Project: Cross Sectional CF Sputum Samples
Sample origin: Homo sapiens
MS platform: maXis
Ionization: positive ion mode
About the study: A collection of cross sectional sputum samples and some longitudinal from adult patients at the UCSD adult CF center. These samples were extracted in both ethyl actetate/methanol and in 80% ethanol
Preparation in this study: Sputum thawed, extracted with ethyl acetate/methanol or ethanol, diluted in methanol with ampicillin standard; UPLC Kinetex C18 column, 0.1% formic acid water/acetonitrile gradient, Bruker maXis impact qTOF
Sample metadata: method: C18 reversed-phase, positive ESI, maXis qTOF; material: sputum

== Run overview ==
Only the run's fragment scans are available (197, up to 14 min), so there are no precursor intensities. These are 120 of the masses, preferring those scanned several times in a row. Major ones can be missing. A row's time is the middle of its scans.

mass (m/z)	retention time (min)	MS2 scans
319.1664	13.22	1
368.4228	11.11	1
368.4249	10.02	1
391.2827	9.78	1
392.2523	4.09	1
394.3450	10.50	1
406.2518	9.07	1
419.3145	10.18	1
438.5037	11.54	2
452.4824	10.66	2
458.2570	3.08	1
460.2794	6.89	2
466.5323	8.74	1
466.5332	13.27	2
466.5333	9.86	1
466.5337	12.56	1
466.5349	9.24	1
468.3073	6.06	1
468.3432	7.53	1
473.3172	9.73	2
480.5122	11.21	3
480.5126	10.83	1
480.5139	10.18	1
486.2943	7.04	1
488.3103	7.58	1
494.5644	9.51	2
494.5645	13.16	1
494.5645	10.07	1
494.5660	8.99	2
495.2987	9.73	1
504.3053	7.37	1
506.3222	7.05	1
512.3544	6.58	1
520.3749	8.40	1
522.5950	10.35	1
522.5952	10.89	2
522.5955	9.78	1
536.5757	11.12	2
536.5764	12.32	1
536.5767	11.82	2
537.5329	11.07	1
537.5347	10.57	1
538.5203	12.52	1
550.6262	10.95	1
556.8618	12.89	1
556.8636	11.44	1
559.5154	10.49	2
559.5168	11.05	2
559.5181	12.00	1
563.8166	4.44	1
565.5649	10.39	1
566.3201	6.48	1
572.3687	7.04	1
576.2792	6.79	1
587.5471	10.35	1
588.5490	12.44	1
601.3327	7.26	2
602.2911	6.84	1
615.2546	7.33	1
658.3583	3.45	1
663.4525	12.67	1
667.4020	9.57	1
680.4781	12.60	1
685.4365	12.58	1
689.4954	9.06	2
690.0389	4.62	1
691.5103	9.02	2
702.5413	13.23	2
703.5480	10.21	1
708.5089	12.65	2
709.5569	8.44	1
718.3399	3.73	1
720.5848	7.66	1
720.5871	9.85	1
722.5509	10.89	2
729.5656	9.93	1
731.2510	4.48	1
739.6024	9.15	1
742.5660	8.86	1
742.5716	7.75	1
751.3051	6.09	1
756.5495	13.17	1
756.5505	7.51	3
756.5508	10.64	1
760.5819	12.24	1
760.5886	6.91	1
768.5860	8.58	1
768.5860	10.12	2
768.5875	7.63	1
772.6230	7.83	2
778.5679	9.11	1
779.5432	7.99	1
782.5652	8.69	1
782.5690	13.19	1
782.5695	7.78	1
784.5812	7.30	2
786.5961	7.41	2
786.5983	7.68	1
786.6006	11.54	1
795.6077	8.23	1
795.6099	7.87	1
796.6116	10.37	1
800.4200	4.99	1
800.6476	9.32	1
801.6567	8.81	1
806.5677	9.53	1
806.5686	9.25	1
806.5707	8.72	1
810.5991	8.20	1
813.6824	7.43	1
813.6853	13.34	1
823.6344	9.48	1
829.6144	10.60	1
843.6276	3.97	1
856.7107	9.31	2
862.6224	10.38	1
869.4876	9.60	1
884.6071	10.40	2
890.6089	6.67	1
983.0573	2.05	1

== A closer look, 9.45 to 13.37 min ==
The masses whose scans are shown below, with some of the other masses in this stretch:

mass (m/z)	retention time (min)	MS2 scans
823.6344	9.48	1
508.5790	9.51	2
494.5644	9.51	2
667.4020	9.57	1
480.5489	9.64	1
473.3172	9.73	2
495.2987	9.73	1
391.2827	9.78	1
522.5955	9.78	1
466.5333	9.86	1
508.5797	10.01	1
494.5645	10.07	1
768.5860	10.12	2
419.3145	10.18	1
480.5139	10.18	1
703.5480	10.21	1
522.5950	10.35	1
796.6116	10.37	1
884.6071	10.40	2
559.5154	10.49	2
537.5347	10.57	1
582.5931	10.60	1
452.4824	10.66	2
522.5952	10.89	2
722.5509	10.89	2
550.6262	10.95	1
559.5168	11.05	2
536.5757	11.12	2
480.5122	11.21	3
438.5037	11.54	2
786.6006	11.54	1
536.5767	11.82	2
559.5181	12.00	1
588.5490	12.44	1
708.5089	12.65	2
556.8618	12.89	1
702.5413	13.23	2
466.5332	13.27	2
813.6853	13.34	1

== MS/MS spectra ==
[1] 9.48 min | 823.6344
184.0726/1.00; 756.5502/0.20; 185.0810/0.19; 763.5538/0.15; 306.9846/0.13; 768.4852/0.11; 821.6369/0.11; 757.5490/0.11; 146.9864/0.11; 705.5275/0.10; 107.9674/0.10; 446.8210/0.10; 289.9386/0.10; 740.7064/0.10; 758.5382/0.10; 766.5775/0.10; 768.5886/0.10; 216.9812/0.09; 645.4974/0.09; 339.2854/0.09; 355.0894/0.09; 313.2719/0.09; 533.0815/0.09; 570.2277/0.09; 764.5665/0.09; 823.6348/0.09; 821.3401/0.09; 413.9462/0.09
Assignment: A weak lead: PC O-40:5, C48H88NO7P, [M+H]+. The selected precursor is its M+1 isotope peak. Confidence 0.56.

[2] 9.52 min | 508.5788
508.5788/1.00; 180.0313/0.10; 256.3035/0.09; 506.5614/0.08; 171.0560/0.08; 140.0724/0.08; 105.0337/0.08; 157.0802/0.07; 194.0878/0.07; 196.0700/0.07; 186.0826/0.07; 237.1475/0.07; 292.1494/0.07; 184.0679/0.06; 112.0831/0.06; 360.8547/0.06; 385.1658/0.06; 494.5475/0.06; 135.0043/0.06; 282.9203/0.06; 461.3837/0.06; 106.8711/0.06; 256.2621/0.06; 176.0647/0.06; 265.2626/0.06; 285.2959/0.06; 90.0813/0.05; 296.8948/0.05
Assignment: Best ion formula, uncertain: C35H74N+. This scan alone may not settle the call.

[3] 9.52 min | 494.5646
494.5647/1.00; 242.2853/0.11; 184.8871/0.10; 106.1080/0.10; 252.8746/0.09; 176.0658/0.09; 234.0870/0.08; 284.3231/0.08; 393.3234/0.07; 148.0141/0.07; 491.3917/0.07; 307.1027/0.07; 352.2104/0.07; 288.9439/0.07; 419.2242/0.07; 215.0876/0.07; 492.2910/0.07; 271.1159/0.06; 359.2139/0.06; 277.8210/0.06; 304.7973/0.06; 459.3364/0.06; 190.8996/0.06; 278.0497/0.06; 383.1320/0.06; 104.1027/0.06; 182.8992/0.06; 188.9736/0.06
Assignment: Best ion formula, uncertain: C34H72N+.

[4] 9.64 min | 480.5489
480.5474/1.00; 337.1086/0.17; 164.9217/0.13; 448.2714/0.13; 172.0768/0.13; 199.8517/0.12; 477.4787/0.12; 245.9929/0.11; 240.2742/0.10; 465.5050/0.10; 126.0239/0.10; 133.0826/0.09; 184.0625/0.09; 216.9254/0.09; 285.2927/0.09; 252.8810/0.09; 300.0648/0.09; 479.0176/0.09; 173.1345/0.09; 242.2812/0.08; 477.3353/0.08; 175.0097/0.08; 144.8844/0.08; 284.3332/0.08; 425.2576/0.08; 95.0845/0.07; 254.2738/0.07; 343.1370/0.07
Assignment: Best ion formula, uncertain: C33H70N+. This scan alone may not settle the call.

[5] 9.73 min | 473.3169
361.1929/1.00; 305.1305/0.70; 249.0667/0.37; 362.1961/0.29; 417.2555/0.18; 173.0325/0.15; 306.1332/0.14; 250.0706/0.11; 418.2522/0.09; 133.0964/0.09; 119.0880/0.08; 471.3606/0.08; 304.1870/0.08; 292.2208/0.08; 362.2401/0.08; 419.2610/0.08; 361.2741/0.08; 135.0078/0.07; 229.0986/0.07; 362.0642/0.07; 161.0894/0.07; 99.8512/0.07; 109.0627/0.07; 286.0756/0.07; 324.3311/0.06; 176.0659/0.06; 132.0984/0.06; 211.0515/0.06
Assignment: Likely formula C29H45O3P ([M+H]+, ion C29H46O3P+). Confidence 0.89. Likely class: Benzene and substituted derivatives.
Possible structures for C29H45O3P [M+H]+ (probability): CC(C)(C)c1ccc(OP(C)(=O)Oc2ccc(C(C)(C)C)cc2C(C)(C)C)c(C(C)(C)C)c1, p=25%; bis(2,4-ditert-butylphenyl) methyl phosphite, COP(Oc1ccc(C(C)(C)C)cc1C(C)(C)C)Oc1ccc(C(C)(C)C)cc1C(C)(C)C, p=14%; Cc1cc(C(C)(C)C)c(OP(O)Oc2ccc(C(C)(C)C)cc2C(C)(C)C)c(C(C)(C)C)c1, p=11%; not listed, p=50%
Peak assignments: 417.2555 C25H38O3P+; 361.1929 C21H30O3P+; 305.1305 C17H22O3P+; 249.0667 C13H14O3P+; 229.0986 C11H18O3P+; 211.0515 C10H12O3P+

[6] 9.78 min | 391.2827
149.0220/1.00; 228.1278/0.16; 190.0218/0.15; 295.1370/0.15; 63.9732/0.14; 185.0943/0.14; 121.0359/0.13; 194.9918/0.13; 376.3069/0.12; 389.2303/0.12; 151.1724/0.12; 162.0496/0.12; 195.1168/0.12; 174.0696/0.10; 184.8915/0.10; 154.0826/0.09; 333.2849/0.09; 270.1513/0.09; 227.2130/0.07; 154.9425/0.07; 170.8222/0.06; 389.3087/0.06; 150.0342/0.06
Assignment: Best ion formula, uncertain: C24H39O4+. Some main peaks are unassigned, so the spectrum may be mixed.

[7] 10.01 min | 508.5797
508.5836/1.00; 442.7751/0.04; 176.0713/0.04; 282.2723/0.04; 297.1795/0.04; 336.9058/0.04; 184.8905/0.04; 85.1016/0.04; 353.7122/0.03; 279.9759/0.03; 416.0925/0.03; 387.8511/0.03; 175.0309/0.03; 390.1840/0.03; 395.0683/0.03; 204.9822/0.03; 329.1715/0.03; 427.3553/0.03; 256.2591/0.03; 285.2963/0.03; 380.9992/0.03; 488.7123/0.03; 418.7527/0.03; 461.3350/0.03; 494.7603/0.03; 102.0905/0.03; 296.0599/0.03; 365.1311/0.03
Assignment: Best ion formula, uncertain: C35H74N+. This scan alone may not settle the call.

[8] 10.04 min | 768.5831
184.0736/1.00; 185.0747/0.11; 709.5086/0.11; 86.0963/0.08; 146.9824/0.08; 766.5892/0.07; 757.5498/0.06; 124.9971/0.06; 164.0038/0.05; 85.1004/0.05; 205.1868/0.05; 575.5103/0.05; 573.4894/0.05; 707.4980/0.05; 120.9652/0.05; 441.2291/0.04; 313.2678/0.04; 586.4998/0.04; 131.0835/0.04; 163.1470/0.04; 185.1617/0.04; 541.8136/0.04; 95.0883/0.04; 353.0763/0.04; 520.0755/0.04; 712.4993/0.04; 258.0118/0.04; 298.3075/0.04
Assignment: A weak lead: PC O-36:4, C44H82NO7P, [M+H]+. This scan alone may not settle the call. Confidence 0.66.
Peak assignments: 573.4894 C37H65O4+; 163.1470 C12H19+; 86.0963 C5H12N+; 85.1004 C6H13+

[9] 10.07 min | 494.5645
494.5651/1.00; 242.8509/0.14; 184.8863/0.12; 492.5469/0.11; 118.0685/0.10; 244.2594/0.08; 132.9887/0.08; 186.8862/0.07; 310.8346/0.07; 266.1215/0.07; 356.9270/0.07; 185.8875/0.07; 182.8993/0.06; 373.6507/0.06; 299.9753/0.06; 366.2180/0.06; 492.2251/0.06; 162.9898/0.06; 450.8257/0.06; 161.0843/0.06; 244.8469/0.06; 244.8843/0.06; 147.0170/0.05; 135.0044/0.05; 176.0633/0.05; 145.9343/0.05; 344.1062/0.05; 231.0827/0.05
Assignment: Best ion formula, uncertain: C34H72N+. This scan alone may not settle the call.

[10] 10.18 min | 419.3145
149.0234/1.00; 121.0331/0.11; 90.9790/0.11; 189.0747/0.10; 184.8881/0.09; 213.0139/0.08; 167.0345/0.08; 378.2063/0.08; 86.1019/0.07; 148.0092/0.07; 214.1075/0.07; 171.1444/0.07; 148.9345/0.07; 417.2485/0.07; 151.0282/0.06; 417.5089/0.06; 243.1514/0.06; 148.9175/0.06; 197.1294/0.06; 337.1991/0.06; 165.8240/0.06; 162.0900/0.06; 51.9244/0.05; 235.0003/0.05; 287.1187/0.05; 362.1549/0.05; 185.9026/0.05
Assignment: Best ion formula, uncertain: C26H43O4+. Confidence 0.80. Likely class: Benzene and substituted derivatives.
Peak assignments: 167.0345 C8H7O4+; 149.0234 C8H5O3+

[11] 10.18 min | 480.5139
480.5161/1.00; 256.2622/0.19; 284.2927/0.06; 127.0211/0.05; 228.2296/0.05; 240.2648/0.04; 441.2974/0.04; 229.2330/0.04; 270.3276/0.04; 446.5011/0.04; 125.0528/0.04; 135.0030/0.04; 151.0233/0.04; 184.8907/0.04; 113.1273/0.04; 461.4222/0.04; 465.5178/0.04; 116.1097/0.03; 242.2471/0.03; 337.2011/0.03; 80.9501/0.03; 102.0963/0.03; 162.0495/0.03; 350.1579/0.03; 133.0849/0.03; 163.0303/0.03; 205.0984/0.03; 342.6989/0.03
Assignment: Best ion formula, uncertain: C32H66NO+.

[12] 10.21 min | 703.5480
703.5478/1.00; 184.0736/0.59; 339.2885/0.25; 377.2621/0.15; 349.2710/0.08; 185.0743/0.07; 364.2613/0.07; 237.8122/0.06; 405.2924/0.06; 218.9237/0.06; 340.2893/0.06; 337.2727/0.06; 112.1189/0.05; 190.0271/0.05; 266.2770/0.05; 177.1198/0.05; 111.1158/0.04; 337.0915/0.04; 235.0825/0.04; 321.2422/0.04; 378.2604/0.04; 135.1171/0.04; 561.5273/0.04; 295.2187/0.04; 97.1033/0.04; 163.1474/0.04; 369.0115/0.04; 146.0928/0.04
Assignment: Fragments with one fitting formula: 135.1171 C10H15+, 111.1158 C8H15+. No formula scored well. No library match.

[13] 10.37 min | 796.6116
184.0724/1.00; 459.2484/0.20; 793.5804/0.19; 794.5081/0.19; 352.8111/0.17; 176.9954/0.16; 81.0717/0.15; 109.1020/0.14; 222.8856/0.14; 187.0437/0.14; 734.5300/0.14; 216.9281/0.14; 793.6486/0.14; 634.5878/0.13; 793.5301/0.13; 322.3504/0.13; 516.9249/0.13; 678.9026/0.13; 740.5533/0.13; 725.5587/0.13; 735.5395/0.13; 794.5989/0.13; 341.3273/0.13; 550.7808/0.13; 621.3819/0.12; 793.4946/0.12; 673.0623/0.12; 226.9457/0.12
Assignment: Mass differences fit C4H8 to 740.5533. Fragments with one fitting formula: 109.1020 C8H13+. No formula scored well. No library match.

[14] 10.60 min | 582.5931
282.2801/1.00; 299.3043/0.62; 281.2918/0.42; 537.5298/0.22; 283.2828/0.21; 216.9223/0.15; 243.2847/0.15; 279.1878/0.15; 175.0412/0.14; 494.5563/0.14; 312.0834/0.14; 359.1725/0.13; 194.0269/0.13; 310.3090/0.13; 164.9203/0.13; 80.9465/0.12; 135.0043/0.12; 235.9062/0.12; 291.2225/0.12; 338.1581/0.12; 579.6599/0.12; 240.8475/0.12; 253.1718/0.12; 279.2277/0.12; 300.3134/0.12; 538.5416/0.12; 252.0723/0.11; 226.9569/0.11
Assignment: Best ion formula, uncertain: C36H76N3O2+. Another ion of the same compound would help confirm this. Some main peaks are unassigned, so the spectrum may be mixed.

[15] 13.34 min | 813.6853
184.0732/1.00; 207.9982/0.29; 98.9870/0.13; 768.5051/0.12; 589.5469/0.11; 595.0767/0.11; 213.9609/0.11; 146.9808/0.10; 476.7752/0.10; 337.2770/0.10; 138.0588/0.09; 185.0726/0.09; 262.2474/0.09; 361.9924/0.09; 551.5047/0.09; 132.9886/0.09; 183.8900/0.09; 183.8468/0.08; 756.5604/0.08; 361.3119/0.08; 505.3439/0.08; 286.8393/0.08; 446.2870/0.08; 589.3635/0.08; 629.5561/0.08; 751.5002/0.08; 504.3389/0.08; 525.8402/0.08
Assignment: Likely formula C47H93N2O6P ([M+H]+, ion C47H94N2O6P+). Confidence 0.74. Likely class: Sphingolipids.
Peak assignments: 361.3119 C24H41O2+

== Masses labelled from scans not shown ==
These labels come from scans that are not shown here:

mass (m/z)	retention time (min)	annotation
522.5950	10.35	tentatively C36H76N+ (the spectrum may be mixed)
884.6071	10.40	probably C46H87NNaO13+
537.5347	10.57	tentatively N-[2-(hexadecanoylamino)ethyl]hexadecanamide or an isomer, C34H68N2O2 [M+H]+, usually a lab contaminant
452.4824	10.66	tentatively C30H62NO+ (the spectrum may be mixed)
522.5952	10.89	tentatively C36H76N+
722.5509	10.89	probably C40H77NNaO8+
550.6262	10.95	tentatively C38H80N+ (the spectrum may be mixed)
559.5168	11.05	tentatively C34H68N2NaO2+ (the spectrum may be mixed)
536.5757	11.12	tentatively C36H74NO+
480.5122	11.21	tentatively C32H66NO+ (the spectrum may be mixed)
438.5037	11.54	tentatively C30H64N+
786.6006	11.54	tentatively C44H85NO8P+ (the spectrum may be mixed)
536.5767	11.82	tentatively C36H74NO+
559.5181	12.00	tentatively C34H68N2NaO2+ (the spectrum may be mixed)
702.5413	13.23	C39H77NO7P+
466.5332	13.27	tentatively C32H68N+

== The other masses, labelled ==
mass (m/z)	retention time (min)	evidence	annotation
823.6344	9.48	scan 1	perhaps an isotope peak of C48H89NO7P+
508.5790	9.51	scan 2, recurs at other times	tentatively C35H74N+ (perhaps background, or a peak's tail)
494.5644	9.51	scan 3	tentatively C34H72N+
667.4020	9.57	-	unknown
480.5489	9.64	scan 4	tentatively C33H70N+
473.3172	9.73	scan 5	probably C29H45O3P [M+H]+
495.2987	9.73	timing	probably [M+Na]+ of the molecule that gives 473.3172 (C29H45O3P)
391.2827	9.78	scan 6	tentatively C24H39O4+ (the spectrum may be mixed)
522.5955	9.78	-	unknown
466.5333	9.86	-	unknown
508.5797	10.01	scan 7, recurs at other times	tentatively C35H74N+ (perhaps background, or a peak's tail)
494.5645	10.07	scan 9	tentatively C34H72N+
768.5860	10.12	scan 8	tentatively PC O-36:4, C44H82NO7P [M+H]+
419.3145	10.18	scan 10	tentatively C26H43O4+
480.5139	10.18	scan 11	tentatively C32H66NO+
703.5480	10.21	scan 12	unknown
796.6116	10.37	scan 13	unknown
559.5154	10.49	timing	probably [M+Na]+ of the molecule that gives 537.5347 (tentatively N-[2-(hexadecanoylamino)ethyl]hexadecanamide or an isomer), usually a lab contaminant
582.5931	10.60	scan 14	tentatively C36H76N3O2+ (the spectrum may be mixed)
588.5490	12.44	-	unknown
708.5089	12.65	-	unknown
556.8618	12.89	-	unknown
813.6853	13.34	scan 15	probably C47H93N2O6P [M+H]+

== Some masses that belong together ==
- At 9.73 min, 2 masses probably come from one molecule, C29H45O3P: 473.3172 [M+H]+ and 495.2987 [M+Na]+.
- At 10.57 min, 2 masses probably come from one molecule, tentatively N-[2-(hexadecanoylamino)ethyl]hexadecanamide or an isomer (C34H68N2O2), usually a lab contaminant: 537.5347 [M+H]+ and 559.5154 [M+Na]+.